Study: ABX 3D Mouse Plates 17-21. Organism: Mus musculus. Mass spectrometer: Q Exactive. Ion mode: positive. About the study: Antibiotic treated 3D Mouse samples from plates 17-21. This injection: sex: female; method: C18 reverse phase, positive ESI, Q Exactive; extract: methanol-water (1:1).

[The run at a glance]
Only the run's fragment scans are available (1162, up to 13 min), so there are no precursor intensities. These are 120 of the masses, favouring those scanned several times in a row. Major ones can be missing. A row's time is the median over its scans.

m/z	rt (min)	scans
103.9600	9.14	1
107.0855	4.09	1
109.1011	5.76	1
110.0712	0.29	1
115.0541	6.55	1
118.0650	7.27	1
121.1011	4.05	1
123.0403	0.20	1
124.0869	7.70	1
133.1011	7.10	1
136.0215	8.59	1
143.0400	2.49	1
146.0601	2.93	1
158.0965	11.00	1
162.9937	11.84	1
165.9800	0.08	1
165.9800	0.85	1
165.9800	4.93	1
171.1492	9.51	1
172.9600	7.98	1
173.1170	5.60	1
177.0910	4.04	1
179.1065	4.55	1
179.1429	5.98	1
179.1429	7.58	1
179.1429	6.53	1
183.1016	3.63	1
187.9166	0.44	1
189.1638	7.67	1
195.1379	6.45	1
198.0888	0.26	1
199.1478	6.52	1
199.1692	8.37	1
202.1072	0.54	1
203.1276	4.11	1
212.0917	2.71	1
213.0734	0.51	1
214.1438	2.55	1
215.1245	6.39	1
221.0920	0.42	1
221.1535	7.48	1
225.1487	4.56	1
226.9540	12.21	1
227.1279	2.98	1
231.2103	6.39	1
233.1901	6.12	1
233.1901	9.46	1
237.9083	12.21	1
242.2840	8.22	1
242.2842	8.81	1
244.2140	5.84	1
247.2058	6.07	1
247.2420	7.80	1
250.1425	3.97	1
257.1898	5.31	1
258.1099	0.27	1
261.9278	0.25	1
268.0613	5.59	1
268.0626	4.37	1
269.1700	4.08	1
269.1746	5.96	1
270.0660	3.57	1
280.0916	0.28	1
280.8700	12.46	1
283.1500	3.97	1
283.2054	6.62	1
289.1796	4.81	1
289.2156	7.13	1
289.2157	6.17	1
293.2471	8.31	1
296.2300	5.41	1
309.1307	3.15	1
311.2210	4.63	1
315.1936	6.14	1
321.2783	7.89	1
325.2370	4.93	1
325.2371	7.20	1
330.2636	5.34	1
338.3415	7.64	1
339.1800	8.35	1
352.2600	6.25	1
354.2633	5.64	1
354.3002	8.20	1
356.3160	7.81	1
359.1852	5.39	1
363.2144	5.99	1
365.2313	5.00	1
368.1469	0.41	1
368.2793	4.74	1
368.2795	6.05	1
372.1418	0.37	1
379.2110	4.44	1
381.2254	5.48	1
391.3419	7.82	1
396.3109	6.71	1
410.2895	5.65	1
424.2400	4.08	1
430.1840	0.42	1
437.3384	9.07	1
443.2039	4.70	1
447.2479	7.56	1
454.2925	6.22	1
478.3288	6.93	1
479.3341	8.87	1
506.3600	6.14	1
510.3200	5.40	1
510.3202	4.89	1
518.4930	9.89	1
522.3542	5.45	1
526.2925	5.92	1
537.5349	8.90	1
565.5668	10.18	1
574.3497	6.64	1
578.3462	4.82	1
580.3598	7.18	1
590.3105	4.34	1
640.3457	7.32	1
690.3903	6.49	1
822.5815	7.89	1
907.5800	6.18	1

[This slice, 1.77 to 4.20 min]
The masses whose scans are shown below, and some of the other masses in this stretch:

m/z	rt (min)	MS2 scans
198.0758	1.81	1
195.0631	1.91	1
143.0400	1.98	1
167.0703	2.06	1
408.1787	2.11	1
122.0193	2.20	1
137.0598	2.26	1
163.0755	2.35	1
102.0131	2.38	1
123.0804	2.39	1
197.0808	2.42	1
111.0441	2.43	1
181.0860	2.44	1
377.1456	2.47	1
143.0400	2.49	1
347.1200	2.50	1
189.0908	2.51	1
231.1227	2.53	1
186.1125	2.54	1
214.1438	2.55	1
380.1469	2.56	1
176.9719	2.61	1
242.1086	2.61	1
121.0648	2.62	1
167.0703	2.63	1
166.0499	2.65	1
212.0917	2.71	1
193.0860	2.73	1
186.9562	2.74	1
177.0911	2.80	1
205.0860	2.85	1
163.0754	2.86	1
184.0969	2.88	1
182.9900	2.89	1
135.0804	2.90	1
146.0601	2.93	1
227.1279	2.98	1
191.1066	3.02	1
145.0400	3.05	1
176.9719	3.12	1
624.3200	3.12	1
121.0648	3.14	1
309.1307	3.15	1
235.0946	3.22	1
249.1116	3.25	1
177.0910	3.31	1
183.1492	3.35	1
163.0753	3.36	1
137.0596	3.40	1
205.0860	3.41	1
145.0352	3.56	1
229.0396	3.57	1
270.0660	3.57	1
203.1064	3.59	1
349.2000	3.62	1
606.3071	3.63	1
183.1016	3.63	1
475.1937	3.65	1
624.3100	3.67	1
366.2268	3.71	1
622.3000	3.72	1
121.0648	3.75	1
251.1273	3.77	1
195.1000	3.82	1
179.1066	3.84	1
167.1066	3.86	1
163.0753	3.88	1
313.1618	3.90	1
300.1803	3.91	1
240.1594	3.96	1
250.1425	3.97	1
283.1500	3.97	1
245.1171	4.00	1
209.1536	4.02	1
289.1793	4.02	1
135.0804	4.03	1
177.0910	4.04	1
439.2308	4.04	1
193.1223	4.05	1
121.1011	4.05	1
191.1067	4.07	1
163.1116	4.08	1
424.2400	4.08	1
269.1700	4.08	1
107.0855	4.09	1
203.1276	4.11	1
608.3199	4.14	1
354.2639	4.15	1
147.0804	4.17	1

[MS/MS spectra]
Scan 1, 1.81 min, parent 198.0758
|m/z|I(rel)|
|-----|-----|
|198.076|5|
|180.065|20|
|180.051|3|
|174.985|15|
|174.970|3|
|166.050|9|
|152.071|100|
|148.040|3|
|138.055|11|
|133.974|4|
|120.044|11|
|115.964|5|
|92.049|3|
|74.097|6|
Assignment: C9H12NO4+; most likely C9H11NO4 as [M+H]+. No structure assigned.
Peaks: 198.076 C9H12NO4+ precursor | 180.065 C9H10NO3+ loss of H2O | 166.050 C8H8NO3+ loss of CH4O | 152.071 C8H10NO2+ loss of CH2O2 | 138.055 C7H8NO2+ loss of C2H4O2 | 120.044 C7H6NO+ loss of C2H6O3

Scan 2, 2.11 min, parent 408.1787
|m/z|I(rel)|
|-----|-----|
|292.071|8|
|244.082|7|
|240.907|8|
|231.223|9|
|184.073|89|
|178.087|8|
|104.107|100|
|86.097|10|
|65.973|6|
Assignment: C17H23FN7O4+ fits the precursor's mass; [M+H]+ of C17H22FN7O4. Structure not assigned.
Peaks: 244.082 C11H10N5O2+ | 178.087 C7H13FNO3+ | 104.107 C5H14NO+ | 86.097 C5H12N+

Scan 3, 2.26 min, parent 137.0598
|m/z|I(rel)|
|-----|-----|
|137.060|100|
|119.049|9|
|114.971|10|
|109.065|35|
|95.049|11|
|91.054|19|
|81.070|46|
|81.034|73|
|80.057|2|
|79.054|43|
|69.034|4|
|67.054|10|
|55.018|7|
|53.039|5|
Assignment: Ion formula C8H9O2+; adduct and structure open.
Peaks: 137.060 C8H9O2+ precursor | 119.049 C8H7O+ loss of H2O | 109.065 C7H9O+ loss of CO | 95.049 C6H7O+ loss of C2H2O | 91.054 C7H7+ loss of CH2O2 | 81.070 C6H9+ loss of C2O2 | 81.034 C5H5O+ loss of C3H4O | 79.054 C6H7+ loss of C2H2O2 | 69.034 C4H5O+ loss of C4H4O | 67.054 C5H7+ loss of C3H2O2 | 55.018 C3H3O+ loss of C5H6O | 53.039 C4H5+ loss of C4H4O2

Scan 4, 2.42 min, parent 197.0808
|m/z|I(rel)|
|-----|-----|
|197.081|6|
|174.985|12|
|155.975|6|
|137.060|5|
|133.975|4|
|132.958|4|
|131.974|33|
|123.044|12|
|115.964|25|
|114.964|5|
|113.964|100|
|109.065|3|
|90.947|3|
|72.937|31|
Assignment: Reads as inorganic or metal-containing ion.

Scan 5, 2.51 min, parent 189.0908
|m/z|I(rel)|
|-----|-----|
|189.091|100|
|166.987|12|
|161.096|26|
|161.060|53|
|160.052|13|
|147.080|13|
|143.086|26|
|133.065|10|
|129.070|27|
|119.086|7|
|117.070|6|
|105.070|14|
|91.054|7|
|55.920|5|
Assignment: Ion formula C12H13O2+; adduct and structure open.
Peaks: 189.091 C12H13O2+ precursor | 161.096 C11H13O+ loss of CO | 161.060 C10H9O2+ loss of C2H4 | 160.052 C10H8O2+• | 147.080 C10H11O+ loss of C2H2O | 143.086 C11H11+ loss of CH2O2 | 133.065 C9H9O+ loss of C3H4O | 129.070 C10H9+ loss of C2H4O2 | 119.086 C9H11+ loss of C3H2O2 | 117.070 C9H9+ loss of C3H4O2 | 105.070 C8H9+ loss of C4H4O2 | 91.054 C7H7+ loss of C5H6O2

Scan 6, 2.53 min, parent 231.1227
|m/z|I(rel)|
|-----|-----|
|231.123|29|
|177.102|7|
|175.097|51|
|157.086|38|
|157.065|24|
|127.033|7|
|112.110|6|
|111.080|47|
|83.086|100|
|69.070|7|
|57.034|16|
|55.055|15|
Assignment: Ion formula C11H19O5+; adduct and structure open.
Peaks: 231.123 C11H19O5+ precursor | 175.097 C8H15O4+ loss of C3H4O | 157.086 C8H13O3+ loss of C3H6O2 | 111.080 C7H11O+ | 83.086 C6H11+ | 69.070 C5H9+ | 57.034 C3H5O+ | 55.055 C4H7+
Candidates for C11H18O5 [M+H]+, with the chance of each: 8-(oxiran-2-ylmethoxy)-8-oxooctanoic acid, O=C(O)CCCCCCC(=O)OCC1CO1: 0.24 | O=C1CCCCCCC(=O)OC(CO)CO1 (in silico): 0.03 | not listed: 0.73

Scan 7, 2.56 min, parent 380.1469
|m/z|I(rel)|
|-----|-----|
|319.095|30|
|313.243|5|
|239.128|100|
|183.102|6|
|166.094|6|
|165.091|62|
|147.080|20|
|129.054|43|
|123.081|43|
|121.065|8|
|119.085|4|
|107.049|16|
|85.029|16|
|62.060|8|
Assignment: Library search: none. Tentative formulas, best first: C15H27NO8P+ 0.23; C20H23NNaO5+ 0.22. Precursor loses C2H8NO4P to 239.128. Small ions: 165.091 C10H13O2+, 129.054 C6H9O3+, 123.081 C8H11O+, 121.065 C8H9O+, 107.049 C7H7O+, 85.029 C4H5O2+, 62.060 C2H8NO+.

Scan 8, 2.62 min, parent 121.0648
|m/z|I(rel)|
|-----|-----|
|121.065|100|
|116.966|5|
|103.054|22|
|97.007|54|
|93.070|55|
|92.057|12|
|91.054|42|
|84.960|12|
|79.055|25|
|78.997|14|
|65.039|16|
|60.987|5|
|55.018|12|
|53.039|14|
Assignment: Ion formula C8H9O+; adduct and structure open.
Peaks: 121.065 C8H9O+ precursor | 103.054 C8H7+ loss of H2O | 93.070 C7H9+ loss of CO | 91.054 C7H7+ loss of CH2O | 79.055 C6H7+ loss of C2H2O | 65.039 C5H5+ loss of C3H4O | 55.018 C3H3O+ loss of C5H6 | 53.039 C4H5+ loss of C4H4O

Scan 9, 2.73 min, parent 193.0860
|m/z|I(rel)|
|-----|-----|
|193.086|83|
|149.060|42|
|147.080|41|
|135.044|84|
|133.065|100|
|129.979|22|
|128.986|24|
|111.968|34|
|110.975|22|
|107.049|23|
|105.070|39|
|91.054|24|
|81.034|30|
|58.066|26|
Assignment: Ion formula C11H13O3+; adduct and structure open.
Peaks: 193.086 C11H13O3+ precursor | 149.060 C9H9O2+ loss of C2H4O | 147.080 C10H11O+ loss of CH2O2 | 135.044 C8H7O2+ loss of C3H6O | 133.065 C9H9O+ loss of C2H4O2 | 107.049 C7H7O+ loss of C4H6O2 | 105.070 C8H9+ loss of C3H4O3 | 91.054 C7H7+ | 81.034 C5H5O+

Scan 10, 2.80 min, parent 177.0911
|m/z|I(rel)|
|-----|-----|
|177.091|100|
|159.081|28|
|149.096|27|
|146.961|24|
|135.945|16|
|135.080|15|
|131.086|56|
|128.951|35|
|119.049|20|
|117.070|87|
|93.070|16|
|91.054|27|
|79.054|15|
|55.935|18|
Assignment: Ion formula C11H13O2+; adduct and structure open.
Peaks: 177.091 C11H13O2+ precursor | 159.081 C11H11O+ loss of H2O | 149.096 C10H13O+ loss of CO | 135.080 C9H11O+ loss of C2H2O | 131.086 C10H11+ loss of CH2O2 | 119.049 C8H7O+ loss of C3H6O | 117.070 C9H9+ loss of C2H4O2 | 93.070 C7H9+ loss of C4H4O2 | 91.054 C7H7+ loss of C4H6O2 | 79.054 C6H7+ loss of C5H6O2

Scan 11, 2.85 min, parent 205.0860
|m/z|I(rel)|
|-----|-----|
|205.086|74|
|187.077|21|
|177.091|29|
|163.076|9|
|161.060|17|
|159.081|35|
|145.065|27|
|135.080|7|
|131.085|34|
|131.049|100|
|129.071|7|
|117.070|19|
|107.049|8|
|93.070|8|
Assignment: Ion formula C12H13O3+; adduct and structure open.
Peaks: 205.086 C12H13O3+ precursor | 177.091 C11H13O2+ loss of CO | 163.076 C10H11O2+ loss of C2H2O | 161.060 C10H9O2+ loss of C2H4O | 159.081 C11H11O+ loss of CH2O2 | 145.065 C10H9O+ loss of C2H4O2 | 135.080 C9H11O+ loss of C3H2O2 | 131.085 C10H11+ loss of C2H2O3 | 131.049 C9H7O+ loss of C3H6O2 | 129.071 C10H9+ loss of C2H4O3 | 117.070 C9H9+ loss of C3H4O3 | 107.049 C7H7O+ loss of C5H6O2 | 93.070 C7H9+

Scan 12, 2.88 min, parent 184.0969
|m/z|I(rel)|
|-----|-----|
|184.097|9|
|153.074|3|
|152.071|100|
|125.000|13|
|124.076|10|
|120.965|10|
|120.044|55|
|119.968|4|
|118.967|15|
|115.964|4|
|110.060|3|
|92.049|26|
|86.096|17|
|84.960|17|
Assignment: C9H14NO3+; most likely C9H13NO3 as [M+H]+. No structure assigned.
Peaks: 184.097 C9H14NO3+ precursor | 152.071 C8H10NO2+ loss of CH4O | 124.076 C7H10NO+ loss of C2H4O2 | 120.044 C7H6NO+ | 92.049 C6H6N+ loss of C3H8O3 | 86.096 C5H12N+ loss of C4H2O3

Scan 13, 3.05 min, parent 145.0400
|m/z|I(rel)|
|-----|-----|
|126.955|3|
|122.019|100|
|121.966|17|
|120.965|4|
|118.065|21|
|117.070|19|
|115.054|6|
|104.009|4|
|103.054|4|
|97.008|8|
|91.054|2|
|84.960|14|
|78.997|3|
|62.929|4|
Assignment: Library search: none. No confident formula.

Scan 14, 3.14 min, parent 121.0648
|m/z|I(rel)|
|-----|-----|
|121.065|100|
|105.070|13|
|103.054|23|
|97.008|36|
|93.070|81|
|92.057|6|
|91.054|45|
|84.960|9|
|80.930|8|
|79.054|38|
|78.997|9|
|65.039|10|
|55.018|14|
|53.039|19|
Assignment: Ion formula C8H9O+; adduct and structure open. Likely class: Benzene and substituted derivatives.
Peaks: 121.065 C8H9O+ precursor | 103.054 C8H7+ loss of H2O | 93.070 C7H9+ loss of CO | 91.054 C7H7+ loss of CH2O | 79.054 C6H7+ loss of C2H2O | 65.039 C5H5+ loss of C3H4O | 55.018 C3H3O+ loss of C5H6 | 53.039 C4H5+ loss of C4H4O

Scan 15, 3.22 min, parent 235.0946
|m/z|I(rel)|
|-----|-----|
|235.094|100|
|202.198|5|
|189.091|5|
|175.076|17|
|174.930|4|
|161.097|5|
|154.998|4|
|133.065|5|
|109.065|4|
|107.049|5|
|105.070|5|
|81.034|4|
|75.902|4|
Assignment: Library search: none. No confident formula. Small ions: 109.065 C7H9O+, 107.049 C7H7O+, 105.070 C8H9+, 81.034 C5H5O+.

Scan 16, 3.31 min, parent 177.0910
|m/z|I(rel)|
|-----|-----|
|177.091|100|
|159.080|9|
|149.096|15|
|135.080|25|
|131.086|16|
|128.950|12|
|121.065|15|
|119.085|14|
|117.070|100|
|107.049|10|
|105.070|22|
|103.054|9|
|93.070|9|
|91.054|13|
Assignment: Ion formula C11H13O2+; adduct and structure open.
Peaks: 177.091 C11H13O2+ precursor | 159.080 C11H11O+ loss of H2O | 149.096 C10H13O+ loss of CO | 135.080 C9H11O+ loss of C2H2O | 131.086 C10H11+ loss of CH2O2 | 121.065 C8H9O+ loss of C3H4O | 119.085 C9H11+ loss of C2H2O2 | 117.070 C9H9+ loss of C2H4O2 | 107.049 C7H7O+ loss of C4H6O | 105.070 C8H9+ loss of C3H4O2 | 103.054 C8H7+ loss of C3H6O2 | 93.070 C7H9+ loss of C4H4O2 | 91.054 C7H7+ loss of C4H6O2

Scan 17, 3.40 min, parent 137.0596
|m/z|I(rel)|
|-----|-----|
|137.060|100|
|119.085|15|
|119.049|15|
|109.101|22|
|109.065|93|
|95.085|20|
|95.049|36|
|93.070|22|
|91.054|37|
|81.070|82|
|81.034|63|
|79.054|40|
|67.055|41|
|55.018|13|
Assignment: Ion formula C8H9O2+; adduct and structure open.
Peaks: 137.060 C8H9O2+ precursor | 119.049 C8H7O+ loss of H2O | 109.065 C7H9O+ loss of CO | 95.049 C6H7O+ loss of C2H2O | 93.070 C7H9+ loss of CO2 | 91.054 C7H7+ loss of CH2O2 | 81.070 C6H9+ loss of C2O2 | 81.034 C5H5O+ loss of C3H4O | 79.054 C6H7+ loss of C2H2O2 | 67.055 C5H7+ loss of C3H2O2 | 55.018 C3H3O+ loss of C5H6O

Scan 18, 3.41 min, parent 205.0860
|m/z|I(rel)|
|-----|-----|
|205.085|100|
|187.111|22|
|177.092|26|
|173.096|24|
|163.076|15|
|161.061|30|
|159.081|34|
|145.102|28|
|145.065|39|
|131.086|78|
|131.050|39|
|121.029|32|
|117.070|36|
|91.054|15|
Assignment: Ion formula C12H13O3+; adduct and structure open.
Peaks: 205.085 C12H13O3+ precursor | 177.092 C11H13O2+ loss of CO | 163.076 C10H11O2+ loss of C2H2O | 159.081 C11H11O+ loss of CH2O2 | 145.065 C10H9O+ loss of C2H4O2 | 131.086 C10H11+ loss of C2H2O3 | 131.050 C9H7O+ loss of C3H6O2 | 121.029 C7H5O2+ loss of C5H8O | 117.070 C9H9+ loss of C3H4O3 | 91.054 C7H7+

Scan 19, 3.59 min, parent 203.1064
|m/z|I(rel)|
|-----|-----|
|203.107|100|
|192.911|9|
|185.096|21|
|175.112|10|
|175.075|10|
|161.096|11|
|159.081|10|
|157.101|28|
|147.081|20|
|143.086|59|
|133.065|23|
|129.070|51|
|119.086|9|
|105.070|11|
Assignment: Ion formula C13H15O2+; adduct and structure open.
Peaks: 203.107 C13H15O2+ precursor | 185.096 C13H13O+ loss of H2O | 175.112 C12H15O+ loss of CO | 175.075 C11H11O2+ loss of C2H4 | 161.096 C11H13O+ loss of C2H2O | 159.081 C11H11O+ loss of C2H4O | 157.101 C12H13+ loss of CH2O2 | 147.081 C10H11O+ loss of C3H4O | 143.086 C11H11+ loss of C2H4O2 | 133.065 C9H9O+ loss of C4H6O | 129.070 C10H9+ loss of C3H6O2 | 119.086 C9H11+ loss of C4H4O2 | 105.070 C8H9+ loss of C5H6O2

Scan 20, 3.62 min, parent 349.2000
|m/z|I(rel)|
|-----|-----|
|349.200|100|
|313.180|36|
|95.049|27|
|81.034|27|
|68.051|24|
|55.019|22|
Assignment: Ion formula C20H29O5+; adduct and structure open.
Peaks: 349.200 C20H29O5+ precursor | 313.180 C20H25O3+ loss of 2 H2O | 95.049 C6H7O+ | 81.034 C5H5O+ | 55.019 C3H3O+
Candidates for C20H28O5 [M+H]+, with the chance of each: CC1C(=O)C(O)C2C(C)(C)C(=O)CCC2(C)C1(O)CCc1ccoc1: 0.07 | CCC(O)C(=O)C1C(C)(C)C(=O)CCC1(C)C(=O)CCc1ccoc1: 0.05 | C1=CC2OC3CCC4OC5C=CCOC5CCC4OC3CCC2OC1: 0.04 | not listed: 0.84

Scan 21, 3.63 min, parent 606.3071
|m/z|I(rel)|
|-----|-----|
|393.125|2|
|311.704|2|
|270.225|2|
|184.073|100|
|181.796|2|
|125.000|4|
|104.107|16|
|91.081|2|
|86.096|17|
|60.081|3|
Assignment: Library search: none. Tentative formulas, best first: C30H49NNaO8S+ 0.49. Small ions: 104.107 C5H14NO+, 86.096 C5H12N+. Possible markers: 104.107 (choline).

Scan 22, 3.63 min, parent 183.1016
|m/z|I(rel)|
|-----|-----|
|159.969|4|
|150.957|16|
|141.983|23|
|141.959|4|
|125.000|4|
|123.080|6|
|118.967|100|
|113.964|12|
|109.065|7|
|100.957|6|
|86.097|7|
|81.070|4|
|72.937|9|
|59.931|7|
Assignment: Ion formula probably C10H15O3+. Another ion of the same compound would help confirm this. Much of the strong signal is not assigned to this ion.

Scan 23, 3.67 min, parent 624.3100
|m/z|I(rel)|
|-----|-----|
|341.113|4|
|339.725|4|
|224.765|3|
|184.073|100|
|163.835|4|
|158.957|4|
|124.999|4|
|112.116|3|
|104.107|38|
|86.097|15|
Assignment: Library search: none. No confident formula. Small ions: 104.107 C5H14NO+, 86.097 C5H12N+. Possible markers: 104.107 (choline).

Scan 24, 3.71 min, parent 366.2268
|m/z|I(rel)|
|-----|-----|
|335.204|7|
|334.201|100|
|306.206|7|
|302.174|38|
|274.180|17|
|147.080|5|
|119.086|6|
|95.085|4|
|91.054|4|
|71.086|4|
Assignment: C20H32NO5+; most likely C20H31NO5 as [M+H]+. No structure assigned.
Peaks: 334.201 C19H28NO4+ loss of CH4O | 306.206 C18H28NO3+ loss of C2H4O2 | 302.174 C18H24NO3+ | 274.180 C17H24NO2+ loss of C3H8O3 | 147.080 C10H11O+ | 119.086 C9H11+ | 95.085 C7H11+ | 91.054 C7H7+ | 71.086 C5H11+

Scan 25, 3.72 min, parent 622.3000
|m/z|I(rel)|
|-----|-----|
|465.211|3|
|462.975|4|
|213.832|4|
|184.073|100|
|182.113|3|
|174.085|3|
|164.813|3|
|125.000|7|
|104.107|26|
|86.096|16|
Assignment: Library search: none. No confident formula. Small ions: 104.107 C5H14NO+, 86.096 C5H12N+. Possible markers: 104.107 (choline).

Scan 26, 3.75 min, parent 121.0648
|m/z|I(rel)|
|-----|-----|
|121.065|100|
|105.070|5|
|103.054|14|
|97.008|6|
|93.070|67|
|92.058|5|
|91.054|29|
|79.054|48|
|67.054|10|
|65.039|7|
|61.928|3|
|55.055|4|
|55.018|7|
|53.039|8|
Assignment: Ion formula C8H9O+; adduct and structure open. Likely class: Benzene and substituted derivatives.
Peaks: 121.065 C8H9O+ precursor | 103.054 C8H7+ loss of H2O | 93.070 C7H9+ loss of CO | 91.054 C7H7+ loss of CH2O | 79.054 C6H7+ loss of C2H2O | 67.054 C5H7+ loss of C3H2O | 65.039 C5H5+ loss of C3H4O | 55.055 C4H7+ loss of C4H2O | 55.018 C3H3O+ loss of C5H6 | 53.039 C4H5+ loss of C4H4O

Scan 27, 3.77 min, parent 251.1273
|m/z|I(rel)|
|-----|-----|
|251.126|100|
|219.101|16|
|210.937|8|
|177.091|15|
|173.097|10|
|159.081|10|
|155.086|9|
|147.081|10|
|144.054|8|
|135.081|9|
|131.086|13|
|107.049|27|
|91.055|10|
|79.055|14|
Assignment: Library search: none. Tentative formulas, best first: C14H19O4+ 0.49. Precursor loses CH4O to 219.101. Small ions: 107.049 C7H7O+, 91.055 C7H7+, 79.055 C6H7+. Possible markers: 91.055 (benzyl or tropylium).

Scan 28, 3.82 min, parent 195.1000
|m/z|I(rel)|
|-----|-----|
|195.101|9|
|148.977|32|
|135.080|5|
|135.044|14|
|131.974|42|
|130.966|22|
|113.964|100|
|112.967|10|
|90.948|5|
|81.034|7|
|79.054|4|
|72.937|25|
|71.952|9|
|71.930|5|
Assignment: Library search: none. No confident formula. Small ions: 135.080 C9H11O+, 81.034 C5H5O+.

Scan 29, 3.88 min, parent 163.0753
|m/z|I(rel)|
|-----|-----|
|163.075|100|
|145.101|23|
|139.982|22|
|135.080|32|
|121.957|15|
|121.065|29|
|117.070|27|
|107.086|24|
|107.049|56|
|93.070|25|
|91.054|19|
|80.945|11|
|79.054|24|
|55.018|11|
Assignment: Ion formula C10H11O2+; adduct and structure open.
Peaks: 163.075 C10H11O2+ precursor | 135.080 C9H11O+ loss of CO | 121.065 C8H9O+ loss of C2H2O | 117.070 C9H9+ loss of CH2O2 | 107.086 C8H11+ loss of C2O2 | 107.049 C7H7O+ loss of C3H4O | 93.070 C7H9+ loss of C3H2O2 | 91.054 C7H7+ loss of C3H4O2 | 79.054 C6H7+ loss of C4H4O2 | 55.018 C3H3O+

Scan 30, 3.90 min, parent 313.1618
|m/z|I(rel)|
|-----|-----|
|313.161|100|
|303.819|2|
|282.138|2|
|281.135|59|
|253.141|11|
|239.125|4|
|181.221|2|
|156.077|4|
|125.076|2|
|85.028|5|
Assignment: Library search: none. Tentative formulas, best first: C12H21N6O4+ 0.36. Precursor loses CH4O to 281.135, C2H4O2 to 253.141. Small ions: 156.077 C6H10N3O2+, 85.028 C4H5O2+.

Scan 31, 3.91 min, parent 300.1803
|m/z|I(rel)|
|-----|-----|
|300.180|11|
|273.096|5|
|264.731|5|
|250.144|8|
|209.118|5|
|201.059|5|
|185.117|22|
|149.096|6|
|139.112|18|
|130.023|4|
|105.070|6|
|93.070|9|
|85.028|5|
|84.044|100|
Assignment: Ion formula C15H26NO5+; adduct and structure open.
Peaks: 300.180 C15H26NO5+ precursor | 250.144 C14H20NO3+ | 209.118 C12H17O3+ loss of C3H9NO2 | 185.117 C10H17O3+ | 149.096 C10H13O+ | 139.112 C9H15O+ | 105.070 C8H9+ | 93.070 C7H9+ | 85.028 C4H5O2+ | 84.044 C4H6NO+

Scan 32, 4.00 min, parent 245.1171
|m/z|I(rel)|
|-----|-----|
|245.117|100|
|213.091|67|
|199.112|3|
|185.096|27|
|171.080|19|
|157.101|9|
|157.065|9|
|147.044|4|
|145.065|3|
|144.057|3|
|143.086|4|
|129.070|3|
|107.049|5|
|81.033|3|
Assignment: Ion formula C15H17O3+; adduct and structure open.
Peaks: 245.117 C15H17O3+ precursor | 213.091 C14H13O2+ loss of CH4O | 199.112 C14H15O+ loss of CH2O2 | 185.096 C13H13O+ loss of C2H4O2 | 171.080 C12H11O+ loss of C3H6O2 | 157.101 C12H13+ loss of C3H4O3 | 157.065 C11H9O+ loss of C4H8O2 | 147.044 C9H7O2+ loss of C6H10O | 145.065 C10H9O+ | 143.086 C11H11+ | 129.070 C10H9+ | 107.049 C7H7O+ | 81.033 C5H5O+

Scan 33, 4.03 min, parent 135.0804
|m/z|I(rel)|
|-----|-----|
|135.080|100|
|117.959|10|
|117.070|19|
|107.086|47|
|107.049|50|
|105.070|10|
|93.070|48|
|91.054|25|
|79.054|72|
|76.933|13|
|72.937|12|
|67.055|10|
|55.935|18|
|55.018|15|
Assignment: Ion formula C9H11O+; adduct and structure open.
Peaks: 135.080 C9H11O+ precursor | 117.070 C9H9+ loss of H2O | 107.086 C8H11+ loss of CO | 107.049 C7H7O+ loss of C2H4 | 105.070 C8H9+ loss of CH2O | 93.070 C7H9+ loss of C2H2O | 91.054 C7H7+ loss of C2H4O | 79.054 C6H7+ loss of C3H4O | 67.055 C5H7+ loss of C4H4O | 55.018 C3H3O+ loss of C6H8

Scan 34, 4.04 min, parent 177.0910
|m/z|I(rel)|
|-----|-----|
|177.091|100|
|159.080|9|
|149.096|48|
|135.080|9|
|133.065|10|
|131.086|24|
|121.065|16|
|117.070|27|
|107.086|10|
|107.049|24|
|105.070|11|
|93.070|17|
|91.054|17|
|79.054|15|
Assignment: Ion formula C11H13O2+; adduct and structure open.
Peaks: 177.091 C11H13O2+ precursor | 159.080 C11H11O+ loss of H2O | 149.096 C10H13O+ loss of CO | 135.080 C9H11O+ loss of C2H2O | 133.065 C9H9O+ loss of C2H4O | 131.086 C10H11+ loss of CH2O2 | 121.065 C8H9O+ loss of C3H4O | 117.070 C9H9+ loss of C2H4O2 | 107.086 C8H11+ loss of C3H2O2 | 107.049 C7H7O+ loss of C4H6O | 105.070 C8H9+ loss of C3H4O2 | 93.070 C7H9+ loss of C4H4O2 | 91.054 C7H7+ loss of C4H6O2 | 79.054 C6H7+ loss of C5H6O2

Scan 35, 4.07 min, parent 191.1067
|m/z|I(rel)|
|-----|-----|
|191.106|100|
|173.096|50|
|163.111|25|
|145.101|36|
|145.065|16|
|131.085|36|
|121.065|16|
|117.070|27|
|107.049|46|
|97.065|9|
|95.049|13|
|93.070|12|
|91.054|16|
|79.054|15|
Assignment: Ion formula C12H15O2+; adduct and structure open.
Peaks: 191.106 C12H15O2+ precursor | 173.096 C12H13O+ loss of H2O | 163.111 C11H15O+ loss of CO | 145.101 C11H13+ loss of CH2O2 | 145.065 C10H9O+ loss of C2H6O | 131.085 C10H11+ loss of C2H4O2 | 121.065 C8H9O+ loss of C4H6O | 117.070 C9H9+ loss of C3H6O2 | 107.049 C7H7O+ loss of C5H8O | 97.065 C6H9O+ loss of C6H6O | 95.049 C6H7O+ loss of C6H8O | 93.070 C7H9+ loss of C5H6O2 | 91.054 C7H7+ | 79.054 C6H7+

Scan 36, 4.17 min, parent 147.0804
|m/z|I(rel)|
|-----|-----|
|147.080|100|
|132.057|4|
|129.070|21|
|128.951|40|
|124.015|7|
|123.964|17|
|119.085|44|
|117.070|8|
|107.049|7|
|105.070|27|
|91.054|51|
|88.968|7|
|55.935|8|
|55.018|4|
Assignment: Ion formula C10H11O+; adduct and structure open.
Peaks: 147.080 C10H11O+ precursor | 129.070 C10H9+ loss of H2O | 119.085 C9H11+ loss of CO | 117.070 C9H9+ loss of CH2O | 107.049 C7H7O+ loss of C3H4 | 105.070 C8H9+ loss of C2H2O | 91.054 C7H7+ loss of C3H4O | 55.018 C3H3O+ loss of C7H8

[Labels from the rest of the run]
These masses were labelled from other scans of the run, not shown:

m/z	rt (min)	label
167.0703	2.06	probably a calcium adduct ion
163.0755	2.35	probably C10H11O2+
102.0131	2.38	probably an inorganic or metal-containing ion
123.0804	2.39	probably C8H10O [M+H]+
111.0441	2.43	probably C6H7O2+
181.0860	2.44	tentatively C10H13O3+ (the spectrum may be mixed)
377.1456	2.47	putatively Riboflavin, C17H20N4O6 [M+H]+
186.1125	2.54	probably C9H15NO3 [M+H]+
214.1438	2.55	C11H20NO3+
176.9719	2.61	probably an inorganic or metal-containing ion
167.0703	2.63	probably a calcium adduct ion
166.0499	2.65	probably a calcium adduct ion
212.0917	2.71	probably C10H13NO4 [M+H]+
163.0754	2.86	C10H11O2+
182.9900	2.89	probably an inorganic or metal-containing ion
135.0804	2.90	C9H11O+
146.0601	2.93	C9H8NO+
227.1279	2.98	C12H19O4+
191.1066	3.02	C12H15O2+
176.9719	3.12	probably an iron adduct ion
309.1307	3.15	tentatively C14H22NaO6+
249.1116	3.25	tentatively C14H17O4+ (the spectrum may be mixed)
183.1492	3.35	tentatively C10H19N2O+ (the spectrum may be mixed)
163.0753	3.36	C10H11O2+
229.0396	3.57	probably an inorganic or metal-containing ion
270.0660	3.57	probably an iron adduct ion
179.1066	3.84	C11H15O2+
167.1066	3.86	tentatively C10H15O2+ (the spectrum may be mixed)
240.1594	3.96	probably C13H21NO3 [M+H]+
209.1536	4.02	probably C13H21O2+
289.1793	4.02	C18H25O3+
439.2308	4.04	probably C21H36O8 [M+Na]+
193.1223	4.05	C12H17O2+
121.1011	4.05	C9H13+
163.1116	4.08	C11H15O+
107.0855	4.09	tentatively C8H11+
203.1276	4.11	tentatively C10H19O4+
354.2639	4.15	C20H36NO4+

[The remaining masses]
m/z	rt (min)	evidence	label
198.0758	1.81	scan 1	probably C9H11NO4 [M+H]+
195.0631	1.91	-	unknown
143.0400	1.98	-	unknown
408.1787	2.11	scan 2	probably C17H22FN7O4 [M+H]+
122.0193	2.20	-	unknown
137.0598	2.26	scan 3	C8H9O2+
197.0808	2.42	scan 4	probably an inorganic or metal-containing ion
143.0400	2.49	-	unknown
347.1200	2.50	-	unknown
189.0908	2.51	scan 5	C12H13O2+
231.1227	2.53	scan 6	C11H19O5+
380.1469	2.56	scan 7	unknown
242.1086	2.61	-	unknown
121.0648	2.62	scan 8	C8H9O+
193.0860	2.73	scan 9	C11H13O3+
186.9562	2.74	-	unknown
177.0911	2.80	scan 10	C11H13O2+
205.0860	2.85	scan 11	C12H13O3+
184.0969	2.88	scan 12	probably C9H13NO3 [M+H]+
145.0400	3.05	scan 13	unknown
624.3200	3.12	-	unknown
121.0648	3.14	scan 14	C8H9O+
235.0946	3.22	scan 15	unknown
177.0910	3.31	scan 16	C11H13O2+
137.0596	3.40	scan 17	C8H9O2+
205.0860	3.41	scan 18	C12H13O3+
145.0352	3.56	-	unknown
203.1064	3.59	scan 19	C13H15O2+
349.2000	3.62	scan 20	C20H29O5+
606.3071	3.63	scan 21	unknown
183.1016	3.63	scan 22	tentatively C10H15O3+ (the spectrum may be mixed)
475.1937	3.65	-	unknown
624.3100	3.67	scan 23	unknown
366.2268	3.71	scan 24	probably C20H31NO5 [M+H]+
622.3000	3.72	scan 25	unknown
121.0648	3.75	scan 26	C8H9O+
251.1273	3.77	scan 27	unknown
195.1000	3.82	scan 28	unknown
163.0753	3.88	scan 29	C10H11O2+
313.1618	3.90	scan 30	unknown
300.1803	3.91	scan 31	C15H26NO5+
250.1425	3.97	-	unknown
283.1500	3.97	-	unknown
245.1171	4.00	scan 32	C15H17O3+
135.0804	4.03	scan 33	C9H11O+
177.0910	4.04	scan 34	C11H13O2+
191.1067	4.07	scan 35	C12H15O2+
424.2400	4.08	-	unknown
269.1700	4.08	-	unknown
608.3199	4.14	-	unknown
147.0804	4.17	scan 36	C10H11O+